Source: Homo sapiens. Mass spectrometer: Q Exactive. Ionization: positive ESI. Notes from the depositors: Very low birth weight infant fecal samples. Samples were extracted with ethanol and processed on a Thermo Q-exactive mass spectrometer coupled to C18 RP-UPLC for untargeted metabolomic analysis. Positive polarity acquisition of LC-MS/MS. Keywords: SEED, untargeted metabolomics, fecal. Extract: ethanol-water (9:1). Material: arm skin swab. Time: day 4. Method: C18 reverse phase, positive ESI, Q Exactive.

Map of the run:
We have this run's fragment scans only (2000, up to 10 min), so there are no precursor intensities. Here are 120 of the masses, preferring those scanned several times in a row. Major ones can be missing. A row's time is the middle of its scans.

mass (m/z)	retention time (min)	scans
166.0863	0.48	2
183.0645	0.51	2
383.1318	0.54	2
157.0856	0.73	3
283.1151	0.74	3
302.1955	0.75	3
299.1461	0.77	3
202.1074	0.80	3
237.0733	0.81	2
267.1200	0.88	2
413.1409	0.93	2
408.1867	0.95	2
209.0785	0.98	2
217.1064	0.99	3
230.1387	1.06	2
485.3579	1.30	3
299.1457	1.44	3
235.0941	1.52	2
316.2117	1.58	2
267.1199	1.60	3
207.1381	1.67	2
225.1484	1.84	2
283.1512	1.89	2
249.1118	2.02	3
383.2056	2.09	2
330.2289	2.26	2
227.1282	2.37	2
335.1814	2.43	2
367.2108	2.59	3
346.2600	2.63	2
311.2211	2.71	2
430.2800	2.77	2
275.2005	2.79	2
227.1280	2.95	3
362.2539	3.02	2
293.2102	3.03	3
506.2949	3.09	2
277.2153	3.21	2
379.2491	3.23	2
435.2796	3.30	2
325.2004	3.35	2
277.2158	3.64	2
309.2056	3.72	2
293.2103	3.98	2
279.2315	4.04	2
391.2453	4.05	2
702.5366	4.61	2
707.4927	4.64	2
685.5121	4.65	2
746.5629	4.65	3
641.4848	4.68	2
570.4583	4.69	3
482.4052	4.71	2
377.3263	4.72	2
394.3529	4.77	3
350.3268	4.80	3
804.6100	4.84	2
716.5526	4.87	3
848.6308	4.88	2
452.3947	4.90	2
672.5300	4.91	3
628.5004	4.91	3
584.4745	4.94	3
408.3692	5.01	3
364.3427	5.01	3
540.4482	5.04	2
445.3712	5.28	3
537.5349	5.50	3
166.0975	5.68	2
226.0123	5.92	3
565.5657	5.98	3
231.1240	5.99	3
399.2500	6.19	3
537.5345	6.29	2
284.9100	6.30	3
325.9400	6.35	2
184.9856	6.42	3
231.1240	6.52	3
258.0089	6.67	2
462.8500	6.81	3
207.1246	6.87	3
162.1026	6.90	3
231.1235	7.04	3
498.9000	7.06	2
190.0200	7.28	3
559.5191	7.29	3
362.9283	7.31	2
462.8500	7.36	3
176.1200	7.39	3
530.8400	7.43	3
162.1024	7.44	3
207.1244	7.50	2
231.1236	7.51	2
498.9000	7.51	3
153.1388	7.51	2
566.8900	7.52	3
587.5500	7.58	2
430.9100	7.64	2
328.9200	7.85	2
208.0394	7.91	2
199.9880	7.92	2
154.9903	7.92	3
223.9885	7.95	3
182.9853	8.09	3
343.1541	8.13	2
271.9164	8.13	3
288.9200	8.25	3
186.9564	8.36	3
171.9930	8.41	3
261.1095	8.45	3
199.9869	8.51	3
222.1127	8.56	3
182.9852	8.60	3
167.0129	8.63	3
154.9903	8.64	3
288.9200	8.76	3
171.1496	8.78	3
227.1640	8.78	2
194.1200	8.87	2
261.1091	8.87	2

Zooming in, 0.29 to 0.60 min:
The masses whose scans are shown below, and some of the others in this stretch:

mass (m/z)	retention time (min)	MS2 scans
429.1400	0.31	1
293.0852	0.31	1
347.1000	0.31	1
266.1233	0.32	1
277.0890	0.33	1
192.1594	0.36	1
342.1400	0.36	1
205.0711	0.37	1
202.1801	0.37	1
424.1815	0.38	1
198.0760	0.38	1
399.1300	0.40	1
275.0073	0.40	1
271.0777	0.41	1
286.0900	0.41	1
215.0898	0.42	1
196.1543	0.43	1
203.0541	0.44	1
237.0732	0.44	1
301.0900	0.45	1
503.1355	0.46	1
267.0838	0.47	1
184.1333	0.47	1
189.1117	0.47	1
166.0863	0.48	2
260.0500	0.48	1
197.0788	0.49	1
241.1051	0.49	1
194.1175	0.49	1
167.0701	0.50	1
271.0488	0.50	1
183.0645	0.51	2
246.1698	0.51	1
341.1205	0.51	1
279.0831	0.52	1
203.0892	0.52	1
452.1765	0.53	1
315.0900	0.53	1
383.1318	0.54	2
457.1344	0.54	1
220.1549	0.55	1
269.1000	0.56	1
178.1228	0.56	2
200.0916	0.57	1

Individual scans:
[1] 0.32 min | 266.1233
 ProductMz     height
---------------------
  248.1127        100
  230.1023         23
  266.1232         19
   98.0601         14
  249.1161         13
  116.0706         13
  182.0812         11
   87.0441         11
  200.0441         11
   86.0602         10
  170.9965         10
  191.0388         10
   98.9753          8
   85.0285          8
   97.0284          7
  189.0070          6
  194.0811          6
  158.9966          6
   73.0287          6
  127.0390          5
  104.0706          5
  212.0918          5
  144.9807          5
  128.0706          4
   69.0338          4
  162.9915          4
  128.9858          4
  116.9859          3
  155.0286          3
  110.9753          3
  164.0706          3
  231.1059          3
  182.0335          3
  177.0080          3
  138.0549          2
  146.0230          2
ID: Ion C10H20NO7+, likely [M+H]+ of C10H19NO7; structure open. Confidence 0.95. Likely class: Carboxylic acids and derivatives.
Peak formulas, by exact mass:
- 266.1232 = precursor
- 248.1127 = C10H18NO6+
- 230.1023 = C10H16NO5+
- 212.0918 = C10H14NO4+
- 194.0811 = C10H12NO3+
- 182.0812 = C9H12NO3+
- 128.0706 = C6H10NO2+
- 127.0390 = C6H7O3+
- 116.0706 = C5H10NO2+
- 104.0706 = C4H10NO2+
- 98.0601 = C5H8NO+
- 97.0284 = C5H5O2+
- 87.0441 = C4H7O2+
- 86.0602 = C4H8NO+
- 85.0285 = C4H5O2+
- 73.0287 = C3H5O2+
Candidates for C10H19NO7 [M+H]+, with the chance of each:
- 1-[(3-carboxypropyl)amino]-1-deoxy-fructofuranose, O=C(O)CCCNCC1(O)OC(CO)C(O)C1O, p=0.30
- O=C(O)CCCNCC1(O)OCC(O)C(O)C1O, p=0.09
- O=C(O)CCCNC1C(O)OC(CO)C(O)C1O, p=0.06
- O=C(O)CCCNCC(=O)C(O)C(O)C(O)CO, p=0.04
- O=C(O)CCCNCC1OC(O)(CO)C(O)C1O, p=0.03
- none of these, p=0.48

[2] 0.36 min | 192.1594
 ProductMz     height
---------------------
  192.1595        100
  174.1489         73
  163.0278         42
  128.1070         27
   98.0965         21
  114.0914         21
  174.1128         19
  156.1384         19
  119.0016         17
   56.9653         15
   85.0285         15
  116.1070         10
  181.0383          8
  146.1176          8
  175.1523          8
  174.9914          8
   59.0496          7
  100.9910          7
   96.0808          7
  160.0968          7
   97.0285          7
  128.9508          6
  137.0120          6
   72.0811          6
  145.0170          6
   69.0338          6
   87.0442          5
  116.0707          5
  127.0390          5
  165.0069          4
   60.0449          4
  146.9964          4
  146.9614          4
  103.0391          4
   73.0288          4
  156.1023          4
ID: Ion C9H22NO3+, likely [M+H]+ of C9H21NO3; structure open. Confidence 0.97.
Peak formulas, by exact mass:
- 192.1595 = precursor
- 174.1489 = C9H20NO2+
- 156.1384 = C9H18NO+
- 146.1176 = C7H16NO2+
- 128.1070 = C7H14NO+
- 116.1070 = C6H14NO+
- 114.0914 = C6H12NO+
- 103.0391 = C4H7O3+
- 98.0965 = C6H12N+
- 96.0808 = C6H10N+
- 87.0442 = C4H7O2+
- 85.0285 = C4H5O2+
- 73.0288 = C3H5O2+
- 72.0811 = C4H10N+
- 69.0338 = C4H5O+
- 60.0449 = C2H6NO+
- 59.0496 = C3H7O+
Candidates for C9H21NO3 [M+H]+, with the chance of each:
- Triisopropanolamine, CC(O)CN(CC(C)O)CC(C)O, p=0.24
- none of these, p=0.76

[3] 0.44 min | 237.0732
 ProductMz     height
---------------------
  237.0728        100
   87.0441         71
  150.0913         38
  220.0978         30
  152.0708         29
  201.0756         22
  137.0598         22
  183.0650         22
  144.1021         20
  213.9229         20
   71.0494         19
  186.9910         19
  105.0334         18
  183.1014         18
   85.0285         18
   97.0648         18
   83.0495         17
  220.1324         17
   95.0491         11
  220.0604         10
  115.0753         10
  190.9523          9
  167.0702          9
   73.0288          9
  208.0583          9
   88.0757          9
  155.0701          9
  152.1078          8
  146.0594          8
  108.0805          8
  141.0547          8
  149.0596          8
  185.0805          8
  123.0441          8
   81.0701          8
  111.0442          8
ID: Best ion formula, uncertain: C10H14NaO5+. Another ion of the same compound would help confirm this. Confidence 0.58.
Peak formulas, by exact mass:
- 237.0728 = precursor
- 201.0756 = C9H13O5+
- 185.0805 = C9H13O4+
- 183.0650 = C9H11O4+
- 167.0702 = C9H11O3+
- 155.0701 = C8H11O3+
- 149.0596 = C9H9O2+
- 141.0547 = C7H9O3+
- 137.0598 = C8H9O2+
- 123.0441 = C7H7O2+
- 115.0753 = C6H11O2+
- 111.0442 = C6H7O2+
- 105.0334 = C7H5O+
- 97.0648 = C6H9O+
- 95.0491 = C6H7O+
- 87.0441 = C4H7O2+
- 85.0285 = C4H5O2+
- 83.0495 = C5H7O+
- 81.0701 = C6H9+
- 73.0288 = C3H5O2+
- 71.0494 = C4H7O+

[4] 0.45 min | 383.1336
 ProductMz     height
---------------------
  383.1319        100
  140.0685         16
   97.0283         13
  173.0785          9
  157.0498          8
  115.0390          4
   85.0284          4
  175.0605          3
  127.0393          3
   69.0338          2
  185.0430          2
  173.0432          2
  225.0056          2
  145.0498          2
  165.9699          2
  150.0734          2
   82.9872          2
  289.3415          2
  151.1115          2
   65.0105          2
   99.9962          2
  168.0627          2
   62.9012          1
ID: Fragments with one fitting formula: 115.0390 C5H7O3+, 85.0284 C4H5O2+.

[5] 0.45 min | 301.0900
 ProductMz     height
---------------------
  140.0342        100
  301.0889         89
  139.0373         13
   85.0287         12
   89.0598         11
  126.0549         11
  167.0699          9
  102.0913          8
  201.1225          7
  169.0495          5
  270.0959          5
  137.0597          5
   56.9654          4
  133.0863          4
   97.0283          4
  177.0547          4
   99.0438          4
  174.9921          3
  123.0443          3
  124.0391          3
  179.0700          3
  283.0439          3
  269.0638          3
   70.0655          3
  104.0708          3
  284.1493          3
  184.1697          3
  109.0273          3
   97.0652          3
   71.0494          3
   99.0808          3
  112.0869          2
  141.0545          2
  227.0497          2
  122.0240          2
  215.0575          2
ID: Composition C11H18NaO8+; not identified further. A better scan would help confirm this.

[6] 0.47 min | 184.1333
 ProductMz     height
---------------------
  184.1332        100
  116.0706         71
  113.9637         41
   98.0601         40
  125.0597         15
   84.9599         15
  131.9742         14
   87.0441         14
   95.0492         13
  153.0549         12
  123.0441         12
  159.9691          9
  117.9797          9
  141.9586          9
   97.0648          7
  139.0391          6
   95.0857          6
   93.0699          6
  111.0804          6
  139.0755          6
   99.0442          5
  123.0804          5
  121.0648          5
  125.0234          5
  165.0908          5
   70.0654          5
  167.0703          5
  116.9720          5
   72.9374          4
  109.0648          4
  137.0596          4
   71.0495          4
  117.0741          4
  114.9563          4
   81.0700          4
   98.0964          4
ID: Ion C10H18NO2+, likely [M+H]+ of C10H17NO2; structure open. Confidence 0.87.
Peak formulas, by exact mass:
- 184.1332 = precursor
- 139.0755 = C8H11O2+
- 125.0597 = C7H9O2+
- 123.0804 = C8H11O+
- 121.0648 = C8H9O+
- 116.0706 = C5H10NO2+
- 111.0804 = C7H11O+
- 109.0648 = C7H9O+
- 99.0442 = C5H7O2+
- 98.0964 = C6H12N+
- 98.0601 = C5H8NO+
- 97.0648 = C6H9O+
- 95.0857 = C7H11+
- 95.0492 = C6H7O+
- 93.0699 = C7H9+
- 87.0441 = C4H7O2+
- 81.0700 = C6H9+
- 71.0495 = C4H7O+
- 70.0654 = C4H8N+

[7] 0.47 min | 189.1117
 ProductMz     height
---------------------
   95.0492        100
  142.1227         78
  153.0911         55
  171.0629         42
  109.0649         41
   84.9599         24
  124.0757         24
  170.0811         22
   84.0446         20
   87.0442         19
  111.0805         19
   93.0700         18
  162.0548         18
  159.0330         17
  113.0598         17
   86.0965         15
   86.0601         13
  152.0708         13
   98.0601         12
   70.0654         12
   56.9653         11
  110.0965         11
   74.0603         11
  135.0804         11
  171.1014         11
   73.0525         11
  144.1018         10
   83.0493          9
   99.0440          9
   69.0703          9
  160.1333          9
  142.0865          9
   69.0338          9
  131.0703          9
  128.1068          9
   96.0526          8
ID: Mass differences fit H2O to 171.1014, 2 H2O to 153.0911, 3 H2O to 135.0804. Fragments with one fitting formula: 110.0965 C7H12N+, 87.0442 C4H7O2+, 86.0965 C5H12N+, 70.0654 C4H8N+, 69.0703 C5H9+. Commonly read as 86.0965 (leucine or isoleucine immonium), though other structures fit.

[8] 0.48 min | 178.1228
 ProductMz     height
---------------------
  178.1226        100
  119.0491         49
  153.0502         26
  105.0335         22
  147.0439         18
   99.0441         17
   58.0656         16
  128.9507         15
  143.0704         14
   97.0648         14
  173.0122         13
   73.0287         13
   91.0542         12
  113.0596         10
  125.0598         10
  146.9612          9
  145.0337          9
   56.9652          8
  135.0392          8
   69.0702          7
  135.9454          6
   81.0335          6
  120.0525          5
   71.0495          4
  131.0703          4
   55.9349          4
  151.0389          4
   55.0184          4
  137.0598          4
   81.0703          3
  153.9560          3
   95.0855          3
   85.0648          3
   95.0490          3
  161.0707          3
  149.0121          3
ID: Ion C11H16NO+, likely [M+H]+ of C11H15NO; structure open.

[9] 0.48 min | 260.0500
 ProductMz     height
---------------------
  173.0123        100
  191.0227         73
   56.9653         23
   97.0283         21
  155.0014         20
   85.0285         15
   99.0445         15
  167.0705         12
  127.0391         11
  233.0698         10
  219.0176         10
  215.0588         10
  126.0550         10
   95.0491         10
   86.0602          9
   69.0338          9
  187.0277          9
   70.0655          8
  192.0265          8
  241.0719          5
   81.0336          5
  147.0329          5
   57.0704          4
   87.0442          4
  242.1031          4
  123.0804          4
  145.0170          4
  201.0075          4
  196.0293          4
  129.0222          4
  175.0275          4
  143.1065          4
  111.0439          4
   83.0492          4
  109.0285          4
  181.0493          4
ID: Unassigned.

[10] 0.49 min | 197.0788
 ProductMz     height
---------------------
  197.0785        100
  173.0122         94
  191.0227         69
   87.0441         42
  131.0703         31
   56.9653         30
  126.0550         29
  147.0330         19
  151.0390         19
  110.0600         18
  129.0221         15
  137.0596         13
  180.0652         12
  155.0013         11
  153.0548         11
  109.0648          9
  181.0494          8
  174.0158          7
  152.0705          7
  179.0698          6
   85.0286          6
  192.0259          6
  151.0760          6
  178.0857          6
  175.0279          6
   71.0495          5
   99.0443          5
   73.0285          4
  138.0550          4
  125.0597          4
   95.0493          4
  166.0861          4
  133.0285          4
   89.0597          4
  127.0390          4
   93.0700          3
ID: Best ion formula, uncertain: C8H14NaO4+. A better scan would help confirm this. Some main peaks are unassigned, so the spectrum may be mixed.

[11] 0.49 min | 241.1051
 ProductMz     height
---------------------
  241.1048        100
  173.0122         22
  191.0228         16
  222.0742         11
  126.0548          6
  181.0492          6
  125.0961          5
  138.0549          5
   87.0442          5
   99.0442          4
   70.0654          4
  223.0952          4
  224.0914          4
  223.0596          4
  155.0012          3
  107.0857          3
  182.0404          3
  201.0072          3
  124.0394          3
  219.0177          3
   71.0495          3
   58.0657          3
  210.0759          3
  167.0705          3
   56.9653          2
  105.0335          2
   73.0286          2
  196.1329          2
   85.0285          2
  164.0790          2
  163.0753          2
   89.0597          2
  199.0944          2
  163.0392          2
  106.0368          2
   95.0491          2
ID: Mass differences fit H2O to 223.0952. Fragments with one fitting formula: 89.0597 C4H9O2+, 87.0442 C4H7O2+, 85.0285 C4H5O2+, 73.0286 C3H5O2+, 70.0654 C4H8N+, 58.0657 C3H8N+. Commonly read as 70.0654 (proline immonium), though other structures fit.

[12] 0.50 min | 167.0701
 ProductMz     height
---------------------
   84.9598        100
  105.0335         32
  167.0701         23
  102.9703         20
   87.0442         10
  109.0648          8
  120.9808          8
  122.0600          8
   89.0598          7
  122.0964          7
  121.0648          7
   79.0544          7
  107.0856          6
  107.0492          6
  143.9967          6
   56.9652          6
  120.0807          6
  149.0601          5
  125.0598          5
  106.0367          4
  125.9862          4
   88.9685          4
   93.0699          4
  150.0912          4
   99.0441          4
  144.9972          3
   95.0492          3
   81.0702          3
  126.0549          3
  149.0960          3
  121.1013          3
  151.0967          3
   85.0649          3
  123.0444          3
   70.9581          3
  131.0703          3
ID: Composition C9H11O3+; not identified further. May be an in-source fragment.

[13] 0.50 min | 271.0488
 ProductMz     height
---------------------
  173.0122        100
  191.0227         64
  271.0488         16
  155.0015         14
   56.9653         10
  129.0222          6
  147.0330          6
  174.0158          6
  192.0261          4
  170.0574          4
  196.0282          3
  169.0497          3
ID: Reads as metal adduct ion. Confidence 0.67.

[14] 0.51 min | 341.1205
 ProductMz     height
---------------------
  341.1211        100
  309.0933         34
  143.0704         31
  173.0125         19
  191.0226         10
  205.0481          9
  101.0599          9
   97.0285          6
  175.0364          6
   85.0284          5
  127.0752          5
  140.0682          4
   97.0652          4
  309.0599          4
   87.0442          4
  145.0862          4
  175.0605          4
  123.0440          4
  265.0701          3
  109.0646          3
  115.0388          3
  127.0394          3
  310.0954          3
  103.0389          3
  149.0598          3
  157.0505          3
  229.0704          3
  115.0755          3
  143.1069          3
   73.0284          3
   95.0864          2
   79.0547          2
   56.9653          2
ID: Mass differences fit CH4O to 309.0933. Fragments with one fitting formula: 115.0388 C5H7O3+, 103.0389 C4H7O3+, 95.0864 C7H11+, 87.0442 C4H7O2+, 85.0284 C4H5O2+, 79.0547 C6H7+, 73.0284 C3H5O2+.

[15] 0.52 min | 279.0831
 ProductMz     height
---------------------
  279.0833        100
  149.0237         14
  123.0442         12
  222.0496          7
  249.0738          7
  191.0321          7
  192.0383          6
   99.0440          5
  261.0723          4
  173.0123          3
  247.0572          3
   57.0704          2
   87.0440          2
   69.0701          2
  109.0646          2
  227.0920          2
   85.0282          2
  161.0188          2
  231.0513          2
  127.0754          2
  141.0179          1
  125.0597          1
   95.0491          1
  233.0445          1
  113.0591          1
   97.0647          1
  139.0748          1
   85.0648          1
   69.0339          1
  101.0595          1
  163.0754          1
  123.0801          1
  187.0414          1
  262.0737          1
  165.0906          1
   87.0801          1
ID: Ion C12H16NaO6+, likely [M+Na]+ of C12H16O6; structure open. Confidence 0.90.
Peak formulas, by exact mass:
- 279.0833 = precursor
- 261.0723 = C12H14NaO5+
- 249.0738 = C11H14NaO5+
- 247.0572 = C11H12NaO5+
- 227.0920 = C11H15O5+
- 222.0496 = C9H11NaO5+•
- 192.0383 = C8H9NaO4+•
- 191.0321 = C8H8NaO4+
- 165.0906 = C10H13O2+
- 163.0754 = C10H11O2+
- 149.0237 = C8H5O3+
- 141.0179 = C6H5O4+
- 139.0748 = C8H11O2+
- 127.0754 = C7H11O2+
- 125.0597 = C7H9O2+
- 123.0801 = C8H11O+
- 123.0442 = C7H7O2+
- 113.0591 = C6H9O2+
- 109.0646 = C7H9O+
- 101.0595 = C5H9O2+
- 99.0440 = C5H7O2+
- 97.0647 = C6H9O+
- 95.0491 = C6H7O+
- 87.0801 = C5H11O+
- 87.0440 = C4H7O2+
- 85.0648 = C5H9O+
- 85.0282 = C4H5O2+
- 69.0701 = C5H9+
- 69.0339 = C4H5O+
- 57.0704 = C4H9+

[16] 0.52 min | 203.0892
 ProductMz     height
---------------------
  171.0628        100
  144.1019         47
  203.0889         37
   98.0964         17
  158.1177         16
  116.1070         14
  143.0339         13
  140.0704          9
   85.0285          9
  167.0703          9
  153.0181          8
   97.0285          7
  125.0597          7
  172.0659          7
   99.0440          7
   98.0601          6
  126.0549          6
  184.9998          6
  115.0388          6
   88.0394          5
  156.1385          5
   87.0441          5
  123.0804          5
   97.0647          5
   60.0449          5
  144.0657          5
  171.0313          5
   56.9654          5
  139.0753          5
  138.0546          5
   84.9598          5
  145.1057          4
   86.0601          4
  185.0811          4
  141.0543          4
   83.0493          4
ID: Composition C7H16NaO5+; not identified further. A better scan would help confirm this.

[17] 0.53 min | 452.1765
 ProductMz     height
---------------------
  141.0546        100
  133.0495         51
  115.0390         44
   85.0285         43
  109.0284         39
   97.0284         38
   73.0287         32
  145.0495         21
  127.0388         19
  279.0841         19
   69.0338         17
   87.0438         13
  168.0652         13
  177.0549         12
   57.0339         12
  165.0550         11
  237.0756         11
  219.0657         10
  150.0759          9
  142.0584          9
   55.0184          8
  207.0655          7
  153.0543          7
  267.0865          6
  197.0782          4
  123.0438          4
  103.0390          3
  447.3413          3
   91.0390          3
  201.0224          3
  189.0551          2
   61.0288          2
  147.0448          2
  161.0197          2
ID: [M+NH4]+ of C18H26O12; a weak lead is COc1cc(OC2OC(COC3OCC(O)(CO)C3O)C(O)C(O)C2O)ccc1O or something close to it. Confidence 0.52.
Peak formulas, by exact mass:
- 237.0756 = C12H13O5+
- 219.0657 = C12H11O4+
- 207.0655 = C11H11O4+
- 177.0549 = C10H9O3+
- 168.0652 = C8H10NO3+
- 165.0550 = C9H9O3+
- 153.0543 = C8H9O3+
- 150.0759 = C5H12NO4+
- 145.0495 = C6H9O4+
- 141.0546 = C7H9O3+
- 133.0495 = C5H9O4+
- 127.0388 = C6H7O3+
- 115.0390 = C5H7O3+
- 109.0284 = C6H5O2+
- 97.0284 = C5H5O2+
- 87.0438 = C4H7O2+
- 85.0285 = C4H5O2+
- 73.0287 = C3H5O2+
- 69.0338 = C4H5O+
- 57.0339 = C3H5O+
- 55.0184 = C3H3O+
Candidates for C18H26O12 [M+NH4]+, with the chance of each:
- COc1cc(OC2OC(COC3OCC(O)(CO)C3O)C(O)C(O)C2O)ccc1O, p=0.32
- COc1cc(OC2OC(CO)C(O)C(O)C2OC2OCC(O)(CO)C2O)ccc1O, p=0.05
- none of these, p=0.63

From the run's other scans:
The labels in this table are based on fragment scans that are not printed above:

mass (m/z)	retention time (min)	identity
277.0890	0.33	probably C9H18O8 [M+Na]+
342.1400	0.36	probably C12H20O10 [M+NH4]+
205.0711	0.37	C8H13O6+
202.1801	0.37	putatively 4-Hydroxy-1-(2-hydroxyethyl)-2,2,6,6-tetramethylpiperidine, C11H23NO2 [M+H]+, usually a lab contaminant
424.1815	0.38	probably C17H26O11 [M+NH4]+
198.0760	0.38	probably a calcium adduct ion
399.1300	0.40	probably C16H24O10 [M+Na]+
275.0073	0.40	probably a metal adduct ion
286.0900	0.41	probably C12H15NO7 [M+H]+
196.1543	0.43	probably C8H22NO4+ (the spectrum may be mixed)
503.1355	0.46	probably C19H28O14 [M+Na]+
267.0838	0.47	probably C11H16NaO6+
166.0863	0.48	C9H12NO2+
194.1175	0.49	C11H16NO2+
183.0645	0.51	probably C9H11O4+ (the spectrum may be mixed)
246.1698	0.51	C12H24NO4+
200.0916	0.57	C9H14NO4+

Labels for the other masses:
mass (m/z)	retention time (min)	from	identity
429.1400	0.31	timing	probably [M+Na]+ of the molecule that gives 424.1815 (C17H26O11)
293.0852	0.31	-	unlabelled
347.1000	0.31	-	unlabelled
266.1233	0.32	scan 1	probably C10H19NO7 [M+H]+
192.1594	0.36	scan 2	probably C9H21NO3 [M+H]+
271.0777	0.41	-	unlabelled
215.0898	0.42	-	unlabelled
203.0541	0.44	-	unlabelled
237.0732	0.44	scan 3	tentatively C10H14NaO5+
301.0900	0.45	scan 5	probably C11H18NaO8+
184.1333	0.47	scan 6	probably C10H17NO2 [M+H]+
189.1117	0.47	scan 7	unlabelled
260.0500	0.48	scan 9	unlabelled
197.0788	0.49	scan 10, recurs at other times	tentatively C8H14NaO4+ (the spectrum may be mixed) (perhaps background, or a peak's tail)
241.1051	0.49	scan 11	unlabelled
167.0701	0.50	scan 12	probably C9H11O3+
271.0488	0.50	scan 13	probably a metal adduct ion
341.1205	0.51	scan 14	unlabelled
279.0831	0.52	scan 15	probably C12H16O6 [M+Na]+
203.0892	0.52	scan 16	probably C7H16NaO5+
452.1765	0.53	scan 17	tentatively COc1cc(OC2OC(COC3OCC(O)(CO)C3O)C(O)C(O)C2O)ccc1O or an isomer, C18H26O12 [M+NH4]+
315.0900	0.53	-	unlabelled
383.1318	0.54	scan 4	unlabelled
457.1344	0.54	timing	probably [M+Na]+ of the molecule that gives 452.1765 (C18H26O12)
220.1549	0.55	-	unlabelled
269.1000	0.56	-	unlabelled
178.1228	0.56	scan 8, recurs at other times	probably C11H15NO [M+H]+ (perhaps background, or a peak's tail)

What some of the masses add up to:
- At 0.38 min, 2 masses probably come from one molecule, C17H26O11: 424.1815 [M+NH4]+ and 429.1400 [M+Na]+.
- At 0.53 min, 2 masses probably come from one molecule, tentatively COc1cc(OC2OC(COC3OCC(O)(CO)C3O)C(O)C(O)C2O)ccc1O or an isomer (C18H26O12): 452.1765 [M+NH4]+ and 457.1344 [M+Na]+.